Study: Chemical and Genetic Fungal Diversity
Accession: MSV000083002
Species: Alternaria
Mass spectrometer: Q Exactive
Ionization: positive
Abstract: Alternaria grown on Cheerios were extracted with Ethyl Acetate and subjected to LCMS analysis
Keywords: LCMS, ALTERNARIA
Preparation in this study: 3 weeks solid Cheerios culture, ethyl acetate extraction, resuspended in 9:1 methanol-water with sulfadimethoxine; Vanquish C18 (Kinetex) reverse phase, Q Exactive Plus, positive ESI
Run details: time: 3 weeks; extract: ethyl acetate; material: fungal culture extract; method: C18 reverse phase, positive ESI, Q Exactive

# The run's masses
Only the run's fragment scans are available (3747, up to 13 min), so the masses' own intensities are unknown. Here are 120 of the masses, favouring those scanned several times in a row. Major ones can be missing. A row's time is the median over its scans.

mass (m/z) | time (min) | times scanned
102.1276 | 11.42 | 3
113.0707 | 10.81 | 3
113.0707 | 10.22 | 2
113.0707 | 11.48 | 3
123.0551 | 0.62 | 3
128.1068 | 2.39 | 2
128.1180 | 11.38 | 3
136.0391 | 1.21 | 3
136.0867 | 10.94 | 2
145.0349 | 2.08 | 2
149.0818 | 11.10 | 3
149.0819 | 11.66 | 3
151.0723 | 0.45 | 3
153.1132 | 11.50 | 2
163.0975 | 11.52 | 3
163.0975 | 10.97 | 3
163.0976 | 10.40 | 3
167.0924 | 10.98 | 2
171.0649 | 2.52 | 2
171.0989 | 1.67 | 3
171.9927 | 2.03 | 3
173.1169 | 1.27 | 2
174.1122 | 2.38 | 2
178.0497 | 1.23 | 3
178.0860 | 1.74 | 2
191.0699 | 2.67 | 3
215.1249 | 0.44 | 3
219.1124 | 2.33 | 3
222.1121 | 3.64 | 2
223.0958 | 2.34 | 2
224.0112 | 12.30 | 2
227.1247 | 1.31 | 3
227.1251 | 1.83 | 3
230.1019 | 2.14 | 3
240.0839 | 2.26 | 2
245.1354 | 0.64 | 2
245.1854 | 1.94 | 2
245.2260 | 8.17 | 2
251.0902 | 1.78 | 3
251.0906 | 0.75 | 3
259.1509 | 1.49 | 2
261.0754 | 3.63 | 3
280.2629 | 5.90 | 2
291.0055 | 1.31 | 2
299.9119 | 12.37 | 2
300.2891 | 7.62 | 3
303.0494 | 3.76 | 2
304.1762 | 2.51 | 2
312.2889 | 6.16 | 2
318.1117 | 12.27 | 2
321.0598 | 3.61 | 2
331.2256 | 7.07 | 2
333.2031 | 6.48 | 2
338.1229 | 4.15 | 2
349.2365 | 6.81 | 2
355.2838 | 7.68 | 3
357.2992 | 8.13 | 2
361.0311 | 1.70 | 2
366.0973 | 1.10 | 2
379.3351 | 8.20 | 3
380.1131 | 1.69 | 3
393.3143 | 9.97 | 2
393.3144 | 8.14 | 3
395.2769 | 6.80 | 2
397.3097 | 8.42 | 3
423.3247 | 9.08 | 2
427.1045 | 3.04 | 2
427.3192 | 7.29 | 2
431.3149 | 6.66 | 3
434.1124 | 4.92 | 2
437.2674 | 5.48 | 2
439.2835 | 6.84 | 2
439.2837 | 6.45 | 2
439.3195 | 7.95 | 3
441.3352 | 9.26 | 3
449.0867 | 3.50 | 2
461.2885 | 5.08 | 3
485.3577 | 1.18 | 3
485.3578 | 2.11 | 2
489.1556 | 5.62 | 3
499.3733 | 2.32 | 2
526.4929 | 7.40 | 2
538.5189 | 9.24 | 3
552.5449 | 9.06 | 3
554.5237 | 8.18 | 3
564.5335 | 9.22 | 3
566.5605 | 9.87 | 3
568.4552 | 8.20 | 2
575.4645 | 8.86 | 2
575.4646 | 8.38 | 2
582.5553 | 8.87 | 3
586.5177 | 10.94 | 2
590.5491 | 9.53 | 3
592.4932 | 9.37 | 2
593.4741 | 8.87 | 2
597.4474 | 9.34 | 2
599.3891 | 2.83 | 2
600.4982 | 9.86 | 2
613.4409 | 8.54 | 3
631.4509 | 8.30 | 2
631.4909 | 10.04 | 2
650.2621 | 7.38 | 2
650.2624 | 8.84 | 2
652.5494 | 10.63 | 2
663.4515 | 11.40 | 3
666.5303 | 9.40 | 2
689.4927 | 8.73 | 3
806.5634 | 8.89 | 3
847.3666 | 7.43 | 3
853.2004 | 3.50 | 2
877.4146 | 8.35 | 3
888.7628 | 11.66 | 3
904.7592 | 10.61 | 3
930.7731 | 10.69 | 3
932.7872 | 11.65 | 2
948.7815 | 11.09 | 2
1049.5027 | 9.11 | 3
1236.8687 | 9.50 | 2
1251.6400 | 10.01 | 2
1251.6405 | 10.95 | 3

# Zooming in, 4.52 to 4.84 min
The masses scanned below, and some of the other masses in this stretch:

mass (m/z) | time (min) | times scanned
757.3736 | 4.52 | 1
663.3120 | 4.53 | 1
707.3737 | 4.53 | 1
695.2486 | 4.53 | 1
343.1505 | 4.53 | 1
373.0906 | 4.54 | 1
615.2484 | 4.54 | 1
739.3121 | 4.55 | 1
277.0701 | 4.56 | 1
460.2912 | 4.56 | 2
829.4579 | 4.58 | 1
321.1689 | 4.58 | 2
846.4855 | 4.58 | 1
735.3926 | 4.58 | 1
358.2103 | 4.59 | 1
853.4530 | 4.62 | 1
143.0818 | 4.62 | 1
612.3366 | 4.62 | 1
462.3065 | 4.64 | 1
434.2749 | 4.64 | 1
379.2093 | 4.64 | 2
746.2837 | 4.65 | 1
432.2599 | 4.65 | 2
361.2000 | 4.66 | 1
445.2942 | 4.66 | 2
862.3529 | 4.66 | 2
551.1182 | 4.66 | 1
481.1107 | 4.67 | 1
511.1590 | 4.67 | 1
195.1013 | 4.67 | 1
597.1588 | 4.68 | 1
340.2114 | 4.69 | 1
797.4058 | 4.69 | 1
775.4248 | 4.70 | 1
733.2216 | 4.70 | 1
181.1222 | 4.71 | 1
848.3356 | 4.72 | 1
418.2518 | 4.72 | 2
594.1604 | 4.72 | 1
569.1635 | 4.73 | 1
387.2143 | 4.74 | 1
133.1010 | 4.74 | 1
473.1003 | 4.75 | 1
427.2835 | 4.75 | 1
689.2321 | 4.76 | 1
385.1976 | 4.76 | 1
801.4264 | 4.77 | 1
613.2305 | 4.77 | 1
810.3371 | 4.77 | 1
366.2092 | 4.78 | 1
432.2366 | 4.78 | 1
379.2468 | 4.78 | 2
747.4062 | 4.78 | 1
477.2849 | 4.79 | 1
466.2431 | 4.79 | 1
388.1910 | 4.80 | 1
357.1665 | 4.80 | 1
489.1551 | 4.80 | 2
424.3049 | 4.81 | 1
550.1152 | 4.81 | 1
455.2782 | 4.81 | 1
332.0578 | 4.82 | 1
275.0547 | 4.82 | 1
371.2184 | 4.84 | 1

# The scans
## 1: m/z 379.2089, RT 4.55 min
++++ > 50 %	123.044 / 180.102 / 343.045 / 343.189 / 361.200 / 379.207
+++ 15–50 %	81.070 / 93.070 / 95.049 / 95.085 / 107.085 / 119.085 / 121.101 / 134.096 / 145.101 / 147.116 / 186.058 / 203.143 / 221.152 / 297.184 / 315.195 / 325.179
Losses from the precursor: 2 H2O to 343.189. Low-mass fragments fit 147.116 C11H15+, 145.101 C11H13+, 134.096 C9H12N+, 123.044 C7H7O2+, 119.085 C9H11+, 107.085 C8H11+, 95.085 C7H11+, 95.049 C6H7O+, 93.070 C7H9+, 81.070 C6H9+.

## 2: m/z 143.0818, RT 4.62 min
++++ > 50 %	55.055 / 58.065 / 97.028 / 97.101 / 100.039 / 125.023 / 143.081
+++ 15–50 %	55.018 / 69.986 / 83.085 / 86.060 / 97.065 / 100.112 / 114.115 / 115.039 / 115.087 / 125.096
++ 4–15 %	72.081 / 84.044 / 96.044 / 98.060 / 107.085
Best ion formula, uncertain: C6H11N2O2+. A better scan would help confirm this.

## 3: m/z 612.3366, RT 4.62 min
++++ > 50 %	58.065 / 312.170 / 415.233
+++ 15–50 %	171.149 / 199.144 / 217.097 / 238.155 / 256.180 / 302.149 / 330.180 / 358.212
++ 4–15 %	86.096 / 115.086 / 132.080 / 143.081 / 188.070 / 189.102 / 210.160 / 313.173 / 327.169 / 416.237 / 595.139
Low-mass fragments fit 171.149 C9H19N2O+, 143.081 C6H11N2O2+, 132.080 C9H10N+, 115.086 C5H11N2O+, 86.096 C5H12N+, 58.065 C3H8N+.

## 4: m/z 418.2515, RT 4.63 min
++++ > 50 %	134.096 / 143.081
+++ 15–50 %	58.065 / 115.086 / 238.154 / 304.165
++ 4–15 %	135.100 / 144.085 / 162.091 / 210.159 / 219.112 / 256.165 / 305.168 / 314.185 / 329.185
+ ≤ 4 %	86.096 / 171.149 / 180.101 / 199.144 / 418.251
Best ion formula, uncertain: C22H33N4O4+. What was isolated is the M+1 isotope of that ion.

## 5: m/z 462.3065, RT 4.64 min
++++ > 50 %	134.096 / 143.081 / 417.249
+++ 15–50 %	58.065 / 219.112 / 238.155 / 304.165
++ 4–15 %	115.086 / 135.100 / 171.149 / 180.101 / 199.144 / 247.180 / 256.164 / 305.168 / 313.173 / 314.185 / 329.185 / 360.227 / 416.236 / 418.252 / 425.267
Losses from the precursor: C2H7N to 417.249. Low-mass fragments fit 143.081 C6H11N2O2+, 134.096 C9H12N+, 115.086 C5H11N2O+, 58.065 C3H8N+. Formula candidates: C24H40N5O4+, score 0.26.

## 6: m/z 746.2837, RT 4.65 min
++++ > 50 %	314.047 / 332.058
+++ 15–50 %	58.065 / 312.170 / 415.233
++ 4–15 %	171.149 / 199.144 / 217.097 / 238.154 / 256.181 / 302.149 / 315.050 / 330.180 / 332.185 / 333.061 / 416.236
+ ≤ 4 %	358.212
Low-mass fragments fit 171.149 C9H19N2O+, 58.065 C3H8N+.

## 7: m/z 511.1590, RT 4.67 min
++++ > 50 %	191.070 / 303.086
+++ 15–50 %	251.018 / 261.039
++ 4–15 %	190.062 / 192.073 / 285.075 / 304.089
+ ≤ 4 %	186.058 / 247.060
Not annotated.

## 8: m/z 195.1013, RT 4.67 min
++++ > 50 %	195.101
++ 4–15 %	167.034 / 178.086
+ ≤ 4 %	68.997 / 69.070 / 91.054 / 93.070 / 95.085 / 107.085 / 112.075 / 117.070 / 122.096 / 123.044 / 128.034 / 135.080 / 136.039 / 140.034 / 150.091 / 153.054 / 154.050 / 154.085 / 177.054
Best ion formula, uncertain: C11H15O3+.

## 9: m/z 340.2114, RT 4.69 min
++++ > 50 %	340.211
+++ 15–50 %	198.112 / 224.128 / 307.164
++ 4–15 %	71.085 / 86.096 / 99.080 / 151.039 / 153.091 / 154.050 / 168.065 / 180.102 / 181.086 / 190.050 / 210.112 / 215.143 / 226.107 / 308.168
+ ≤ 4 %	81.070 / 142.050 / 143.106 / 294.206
Likely formula C18H29NO5 ([M+H]+, ion C18H30NO5+).
Peak assignments:
  340.211 C18H30NO5+ (precursor)
  294.206 C17H28NO3+ loss of CH2O2
  226.107 C11H16NO4+
  224.128 C12H18NO3+
  215.143 C15H19O+
  210.112 C11H16NO3+
  198.112 C10H16NO3+
  181.086 C10H13O3+
  180.102 C10H14NO2+
  168.065 C8H10NO3+
  154.050 C7H8NO3+
  153.091 C9H13O2+
  151.039 C8H7O3+
  143.106 C8H15O2+
  142.050 C6H8NO3+
  99.080 C6H11O+
  86.096 C5H12N+
  81.070 C6H9+
  71.085 C5H11+

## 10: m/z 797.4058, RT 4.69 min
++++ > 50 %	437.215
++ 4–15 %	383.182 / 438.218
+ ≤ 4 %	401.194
Best ion formula, uncertain: C42H62NaO13+. This ion alone may not settle the call.
Peak assignments:
  383.182 C21H28NaO5+

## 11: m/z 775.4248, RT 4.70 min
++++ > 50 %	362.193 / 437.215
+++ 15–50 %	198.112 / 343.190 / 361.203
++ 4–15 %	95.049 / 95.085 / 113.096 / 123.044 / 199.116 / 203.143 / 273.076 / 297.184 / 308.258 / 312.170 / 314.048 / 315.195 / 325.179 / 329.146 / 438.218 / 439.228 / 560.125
Low-mass fragments fit 123.044 C7H7O2+, 113.096 C7H13O+.

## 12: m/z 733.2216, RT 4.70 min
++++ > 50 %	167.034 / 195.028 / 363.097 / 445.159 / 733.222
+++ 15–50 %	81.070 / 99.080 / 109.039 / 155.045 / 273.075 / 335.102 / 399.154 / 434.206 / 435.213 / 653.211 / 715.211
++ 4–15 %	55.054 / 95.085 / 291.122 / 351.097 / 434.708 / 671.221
Losses from the precursor: H2O to 715.211. Formula candidates: C37H37N2O14+, score 0.66. The first would be C37H36N2O14 as [M+H]+. Assuming C37H37N2O14+: assigned ions: 715.211 C37H35N2O13+, 671.221 C36H35N2O11+, 653.211 C36H33N2O10+, 445.159 C22H25N2O8+, 399.154 C21H23N2O6+, 363.097 C20H15N2O5+, 351.097 C19H15N2O5+, 335.102 C19H15N2O4+, 291.122 C16H19O5+, 273.075 C15H13O5+, 195.028 C9H7O5+, 167.034 C8H7O4+, 155.045 C6H7N2O3+, 109.039 C5H5N2O+, 99.080 C6H11O+, 95.085 C7H11+, 81.070 C6H9+, 55.054 C4H7+.

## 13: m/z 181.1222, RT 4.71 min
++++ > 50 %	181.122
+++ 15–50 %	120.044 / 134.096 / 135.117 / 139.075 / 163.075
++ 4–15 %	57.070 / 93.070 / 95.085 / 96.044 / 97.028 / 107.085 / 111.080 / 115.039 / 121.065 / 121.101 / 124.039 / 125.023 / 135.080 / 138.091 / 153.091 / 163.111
The ion is C11H17O2+.
Peak assignments:
  181.122 C11H17O2+ (precursor)
  163.111 C11H15O+ loss of H2O
  153.091 C9H13O2+ loss of C2H4
  139.075 C8H11O2+ loss of C3H6
  135.117 C10H15+ loss of CH2O2
  135.080 C9H11O+ loss of C2H6O
  121.065 C8H9O+ loss of C3H8O
  111.080 C7H11O+ loss of C4H6O
  107.085 C8H11+ loss of C3H6O2
  97.028 C5H5O2+ loss of C6H12
  95.085 C7H11+ loss of C4H6O2
  93.070 C7H9+ loss of C4H8O2
  57.070 C4H9+

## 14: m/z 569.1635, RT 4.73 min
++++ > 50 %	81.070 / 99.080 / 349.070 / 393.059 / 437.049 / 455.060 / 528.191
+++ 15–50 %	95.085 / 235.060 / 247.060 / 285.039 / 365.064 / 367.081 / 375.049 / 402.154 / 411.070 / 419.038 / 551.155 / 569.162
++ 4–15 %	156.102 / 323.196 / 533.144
Low-mass fragments fit 156.102 C8H14NO2+, 99.080 C6H11O+, 95.085 C7H11+, 81.070 C6H9+.

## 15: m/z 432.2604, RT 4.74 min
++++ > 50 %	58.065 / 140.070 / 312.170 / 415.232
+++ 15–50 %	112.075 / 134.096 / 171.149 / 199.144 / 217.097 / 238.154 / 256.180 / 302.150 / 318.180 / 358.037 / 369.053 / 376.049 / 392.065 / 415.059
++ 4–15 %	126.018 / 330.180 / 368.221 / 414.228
Tentatively Tentoxin, CC(C)CC1NC(=O)C(C)N(C)C(=O)CNC(=O)C(=Cc2ccccc2)N(C)C1=O or a related isomer (C22H30N4O4, [M+NH4]+).
Peak assignments:
  415.232 C22H31N4O4+ loss of NH3
  368.221 C21H28N4O2+•
  330.180 C18H24N3O3+
  318.180 C17H24N3O3+
  312.170 C18H22N3O2+
  302.150 C16H20N3O3+
  256.180 C16H22N3+
  238.154 C12H20N3O2+
  217.097 C12H13N2O2+
  199.144 C10H19N2O2+
  171.149 C9H19N2O+
  140.070 C7H10NO2+
  134.096 C9H12N+
  126.018 C5H4NO3+
  112.075 C6H10NO+
  58.065 C3H8N+

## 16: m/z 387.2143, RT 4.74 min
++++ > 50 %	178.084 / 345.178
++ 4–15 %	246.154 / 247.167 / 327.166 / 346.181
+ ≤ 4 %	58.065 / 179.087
Likely formula C21H32O5 ([M+Na]+, ion C21H32NaO5+).

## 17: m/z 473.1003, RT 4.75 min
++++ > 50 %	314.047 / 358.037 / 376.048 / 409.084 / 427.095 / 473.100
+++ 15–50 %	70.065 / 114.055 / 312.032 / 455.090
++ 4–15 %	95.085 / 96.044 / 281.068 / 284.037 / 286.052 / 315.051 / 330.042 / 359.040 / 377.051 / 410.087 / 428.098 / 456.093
Likely formula C22H20N2O8S ([M+H]+, ion C22H21N2O8S+).
Peak assignments:
  473.100 C22H21N2O8S+ (precursor)
  455.090 C22H19N2O7S+ loss of H2O
  427.095 C21H19N2O6S+ loss of CH2O2
  409.084 C21H17N2O5S+ loss of CH2O2 + H2O
  376.048 C17H14NO7S+ loss of C5H7NO
  358.037 C17H12NO6S+
  330.042 C16H12NO5S+
  314.047 C16H12NO4S+
  312.032 C16H10NO4S+
  286.052 C15H12NO3S+
  284.037 C15H10NO3S+
  114.055 C5H8NO2+
  96.044 C5H6NO+
  95.085 C7H11+
  70.065 C4H8N+

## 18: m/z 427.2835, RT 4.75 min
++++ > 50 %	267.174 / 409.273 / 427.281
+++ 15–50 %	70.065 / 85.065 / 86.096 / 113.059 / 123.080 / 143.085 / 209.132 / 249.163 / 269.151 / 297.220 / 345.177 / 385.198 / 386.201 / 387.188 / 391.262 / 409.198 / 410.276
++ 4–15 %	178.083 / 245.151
Losses from the precursor: H2O to 409.273, 2 H2O to 391.262. Low-mass fragments fit 143.085 C11H11+, 123.080 C8H11O+, 113.059 C6H9O2+, 86.096 C5H12N+, 85.065 C5H9O+, 70.065 C4H8N+. Commonly read as 86.096 (leucine or isoleucine immonium), 70.065 (proline immonium), though other structures fit.

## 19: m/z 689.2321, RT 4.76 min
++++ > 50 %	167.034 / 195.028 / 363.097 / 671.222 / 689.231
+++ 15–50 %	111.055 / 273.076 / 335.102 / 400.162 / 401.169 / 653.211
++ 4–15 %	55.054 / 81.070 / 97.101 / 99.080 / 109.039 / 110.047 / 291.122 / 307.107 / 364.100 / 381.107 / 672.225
Losses from the precursor: H2O to 671.222, 2 H2O to 653.211. Formula candidates: C36H37N2O12+, score 0.67; C28H41N4O14S+, score 0.09. The first would be C36H36N2O12 as [M+H]+. Assuming C36H37N2O12+: fragment formulas: 671.222 C36H35N2O11+, 653.211 C36H33N2O10+, 401.169 C21H25N2O6+, 381.107 C20H17N2O6+, 363.097 C20H15N2O5+, 335.102 C19H15N2O4+, 307.107 C18H15N2O3+, 291.122 C16H19O5+, 273.076 C15H13O5+, 195.028 C9H7O5+, 167.034 C8H7O4+, 111.055 C5H7N2O+, 109.039 C5H5N2O+, 99.080 C6H11O+, 97.101 C7H13+, 81.070 C6H9+, 55.054 C4H7+.

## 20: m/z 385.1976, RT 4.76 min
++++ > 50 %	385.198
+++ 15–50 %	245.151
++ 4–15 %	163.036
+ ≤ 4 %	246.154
Likely formula C21H30O5 ([M+Na]+, ion C21H30NaO5+).
Peak assignments:
  385.198 C21H30NaO5+ (precursor)
  245.151 C14H22NaO2+
  163.036 C7H8NaO3+
Ranked candidates for C21H30O5 [M+Na]+:
  Talarolutin A, CC1CC(=O)C2=C(O1)OC1(C)CCC3C(C)(C)C(O)CC(=O)C3(C)C1C2: 6%
  CC1CC(=O)C2=C(O1)OC1(C)CCC3(O)C(C)(C)CCC(=O)C3(C)C1C2: 4%
  other: 90%

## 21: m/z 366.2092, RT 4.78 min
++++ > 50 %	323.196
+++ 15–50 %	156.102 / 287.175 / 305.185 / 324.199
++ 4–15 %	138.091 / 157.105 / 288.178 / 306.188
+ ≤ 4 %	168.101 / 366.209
Low-mass fragments fit 156.102 C8H14NO2+, 138.091 C8H12NO+.

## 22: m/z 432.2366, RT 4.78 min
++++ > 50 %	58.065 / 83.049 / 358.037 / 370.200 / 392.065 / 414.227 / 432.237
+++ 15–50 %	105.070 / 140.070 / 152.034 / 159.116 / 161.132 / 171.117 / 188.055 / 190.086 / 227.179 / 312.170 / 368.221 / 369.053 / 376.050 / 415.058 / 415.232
Best ion formula, uncertain: C24H34NO6+.
Peak assignments:
  432.237 C24H34NO6+ (precursor)
  414.227 C24H32NO5+ loss of H2O
  370.200 C22H28NO4+ loss of C2H6O2
  368.221 C23H30NO3+ loss of CH2O2 + H2O
  227.179 C17H23+
  190.086 C11H12NO2+
  188.055 C7H10NO5+
  171.117 C13H15+
  161.132 C12H17+
  159.116 C12H15+
  152.034 C7H6NO3+
  140.070 C7H10NO2+
  105.070 C8H9+
  83.049 C5H7O+
  58.065 C3H8N+

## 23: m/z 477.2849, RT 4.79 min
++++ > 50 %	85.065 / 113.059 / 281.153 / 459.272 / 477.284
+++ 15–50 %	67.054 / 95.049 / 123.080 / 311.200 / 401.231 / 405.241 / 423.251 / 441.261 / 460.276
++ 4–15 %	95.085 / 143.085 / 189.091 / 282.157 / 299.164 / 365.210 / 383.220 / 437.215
Likely formula C27H40O7 ([M+H]+, ion C27H41O7+).
Peak assignments:
  477.284 C27H41O7+ (precursor)
  459.272 C27H39O6+ loss of H2O
  423.251 C27H35O4+ loss of 3 H2O
  405.241 C27H33O3+
  401.231 C24H33O5+ loss of C3H8O2
  383.220 C24H31O4+
  365.210 C24H29O3+
  311.200 C21H27O2+
  299.164 C19H23O3+
  189.091 C12H13O2+
  143.085 C11H11+
  123.080 C8H11O+
  113.059 C6H9O2+
  95.085 C7H11+
  95.049 C6H7O+
  85.065 C5H9O+
  67.054 C5H7+

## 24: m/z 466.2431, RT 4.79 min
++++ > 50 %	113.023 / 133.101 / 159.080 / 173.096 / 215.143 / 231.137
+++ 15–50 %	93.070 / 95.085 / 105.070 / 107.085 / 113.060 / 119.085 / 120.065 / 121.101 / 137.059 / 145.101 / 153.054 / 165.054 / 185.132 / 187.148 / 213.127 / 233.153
Best ion formula, uncertain: C24H36NO8+.
Peak assignments:
  233.153 C15H21O2+
  231.137 C15H19O2+
  215.143 C15H19O+
  213.127 C15H17O+
  187.148 C14H19+
  185.132 C14H17+
  173.096 C12H13O+
  165.054 C9H9O3+
  159.080 C11H11O+
  153.054 C8H9O3+
  145.101 C11H13+
  137.059 C8H9O2+
  133.101 C10H13+
  119.085 C9H11+
  113.060 C6H9O2+
  113.023 C5H5O3+
  107.085 C8H11+
  105.070 C8H9+
  95.085 C7H11+
  93.070 C7H9+

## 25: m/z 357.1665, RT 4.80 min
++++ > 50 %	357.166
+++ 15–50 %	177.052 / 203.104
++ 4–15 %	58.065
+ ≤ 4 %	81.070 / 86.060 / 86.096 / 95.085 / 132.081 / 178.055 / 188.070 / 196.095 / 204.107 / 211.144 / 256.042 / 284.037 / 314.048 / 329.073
Likely formula C19H26O5 ([M+Na]+, ion C19H26NaO5+). A better scan would help confirm this.
Peak assignments:
  357.166 C19H26NaO5+ (precursor)
  203.104 C11H16NaO2+
  177.052 C8H10NaO3+

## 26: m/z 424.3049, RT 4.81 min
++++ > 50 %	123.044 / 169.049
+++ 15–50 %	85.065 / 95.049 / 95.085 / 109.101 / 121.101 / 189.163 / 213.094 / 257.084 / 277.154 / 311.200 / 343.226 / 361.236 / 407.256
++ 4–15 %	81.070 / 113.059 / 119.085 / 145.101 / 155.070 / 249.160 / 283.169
Best ion formula, uncertain: C24H42NO5+.
Peak assignments:
  361.236 C22H33O4+
  343.226 C22H31O3+
  311.200 C21H27O2+
  189.163 C14H21+
  169.049 C8H9O4+
  155.070 C8H11O3+
  145.101 C11H13+
  123.044 C7H7O2+
  119.085 C9H11+
  113.059 C6H9O2+
  109.101 C8H13+
  95.085 C7H11+
  95.049 C6H7O+
  85.065 C5H9O+
  81.070 C6H9+
Ranked candidates for C24H38O5 [M+NH4]+:
  6,7-Diacetoxy-8,14-labdadiene-13-ol, C=CC(C)(O)CCC1=C(C)C(OC(C)=O)C(OC(C)=O)C2C(C)(C)CCCC12C: 10%
  CC(=O)OC1C(C)=C(CCC(C)=CCO)C2(C)CCCC(C)(C)C2C1OC(C)=O: 4%
  other: 86%

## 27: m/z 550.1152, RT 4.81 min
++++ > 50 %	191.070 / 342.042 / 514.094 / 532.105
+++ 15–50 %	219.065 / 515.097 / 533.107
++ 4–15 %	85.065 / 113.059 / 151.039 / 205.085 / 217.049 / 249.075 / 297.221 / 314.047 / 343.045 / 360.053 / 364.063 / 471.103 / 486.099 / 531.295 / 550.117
Losses from the precursor: H2O to 532.105, 2 H2O to 514.094. Low-mass fragments fit 113.059 C6H9O2+, 85.065 C5H9O+. Formula candidates: C28H24NO9S+, score 0.45.

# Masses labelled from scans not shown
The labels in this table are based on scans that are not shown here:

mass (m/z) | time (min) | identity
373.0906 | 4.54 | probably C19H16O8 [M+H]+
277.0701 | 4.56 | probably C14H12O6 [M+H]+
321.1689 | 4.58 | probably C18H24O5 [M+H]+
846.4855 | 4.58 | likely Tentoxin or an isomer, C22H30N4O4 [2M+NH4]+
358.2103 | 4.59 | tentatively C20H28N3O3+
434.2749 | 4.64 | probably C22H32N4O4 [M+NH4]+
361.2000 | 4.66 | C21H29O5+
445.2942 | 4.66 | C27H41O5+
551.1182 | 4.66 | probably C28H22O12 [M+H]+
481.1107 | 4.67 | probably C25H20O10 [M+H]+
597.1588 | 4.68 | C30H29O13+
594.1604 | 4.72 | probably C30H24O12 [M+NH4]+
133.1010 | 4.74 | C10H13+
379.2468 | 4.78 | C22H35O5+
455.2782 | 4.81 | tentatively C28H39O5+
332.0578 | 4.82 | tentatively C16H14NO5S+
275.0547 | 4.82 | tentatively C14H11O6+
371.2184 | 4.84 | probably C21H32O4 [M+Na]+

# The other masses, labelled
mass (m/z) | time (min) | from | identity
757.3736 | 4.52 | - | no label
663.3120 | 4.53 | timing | probably [2M+Na]+ of the molecule that gives 321.1689 (C18H24O5)
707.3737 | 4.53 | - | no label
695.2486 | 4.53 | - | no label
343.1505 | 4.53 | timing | probably [M+Na]+ of the molecule that gives 321.1689 (C18H24O5)
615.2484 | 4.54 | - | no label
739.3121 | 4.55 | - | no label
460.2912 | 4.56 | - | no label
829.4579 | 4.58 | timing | probably [2M+H]+ of the molecule that gives 846.4855 (likely Tentoxin or an isomer)
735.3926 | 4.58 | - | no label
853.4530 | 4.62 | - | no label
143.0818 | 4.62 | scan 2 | tentatively C6H11N2O2+
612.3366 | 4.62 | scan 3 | no label
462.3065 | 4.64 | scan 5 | no label
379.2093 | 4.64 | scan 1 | no label
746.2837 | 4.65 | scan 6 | no label
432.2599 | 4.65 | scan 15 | tentatively Tentoxin or an isomer, C22H30N4O4 [M+NH4]+
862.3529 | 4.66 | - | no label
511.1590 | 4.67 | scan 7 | no label
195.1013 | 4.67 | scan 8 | tentatively C11H15O3+
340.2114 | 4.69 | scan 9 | probably C18H29NO5 [M+H]+
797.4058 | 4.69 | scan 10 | tentatively C42H62NaO13+
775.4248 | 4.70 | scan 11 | no label
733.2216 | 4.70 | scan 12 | no label
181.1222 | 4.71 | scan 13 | C11H17O2+
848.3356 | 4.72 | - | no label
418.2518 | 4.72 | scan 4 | perhaps an isotope peak of C22H33N4O4+
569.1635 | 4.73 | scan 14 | no label
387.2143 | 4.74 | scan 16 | probably C21H32O5 [M+Na]+
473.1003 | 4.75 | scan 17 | probably C22H20N2O8S [M+H]+
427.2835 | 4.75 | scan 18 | no label
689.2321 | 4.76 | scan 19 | no label
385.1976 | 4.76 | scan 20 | probably C21H30O5 [M+Na]+
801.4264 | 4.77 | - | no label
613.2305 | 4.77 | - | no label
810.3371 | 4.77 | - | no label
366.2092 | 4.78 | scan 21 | no label
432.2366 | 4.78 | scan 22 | tentatively C24H34NO6+
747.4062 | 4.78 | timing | probably [2M+Na]+ of the molecule that gives 385.1976 (C21H30O5)
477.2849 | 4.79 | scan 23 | probably C27H40O7 [M+H]+
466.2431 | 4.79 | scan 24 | tentatively C24H36NO8+
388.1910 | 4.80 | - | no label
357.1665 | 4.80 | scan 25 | probably C19H26O5 [M+Na]+
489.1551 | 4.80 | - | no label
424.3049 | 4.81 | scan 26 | tentatively C24H42NO5+
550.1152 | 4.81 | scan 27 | no label

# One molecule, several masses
- At 4.58 min, 3 masses probably come from one molecule, C18H24O5: 321.1689 [M+H]+, 343.1505 [M+Na]+ and 663.3120 [2M+Na]+.
- At 4.58 min, 2 masses probably come from one molecule, likely Tentoxin or an isomer (C22H30N4O4): 846.4855 [2M+NH4]+ and 829.4579 [2M+H]+.
- At 4.76 min, 2 masses probably come from one molecule, C21H30O5: 385.1976 [M+Na]+ and 747.4062 [2M+Na]+.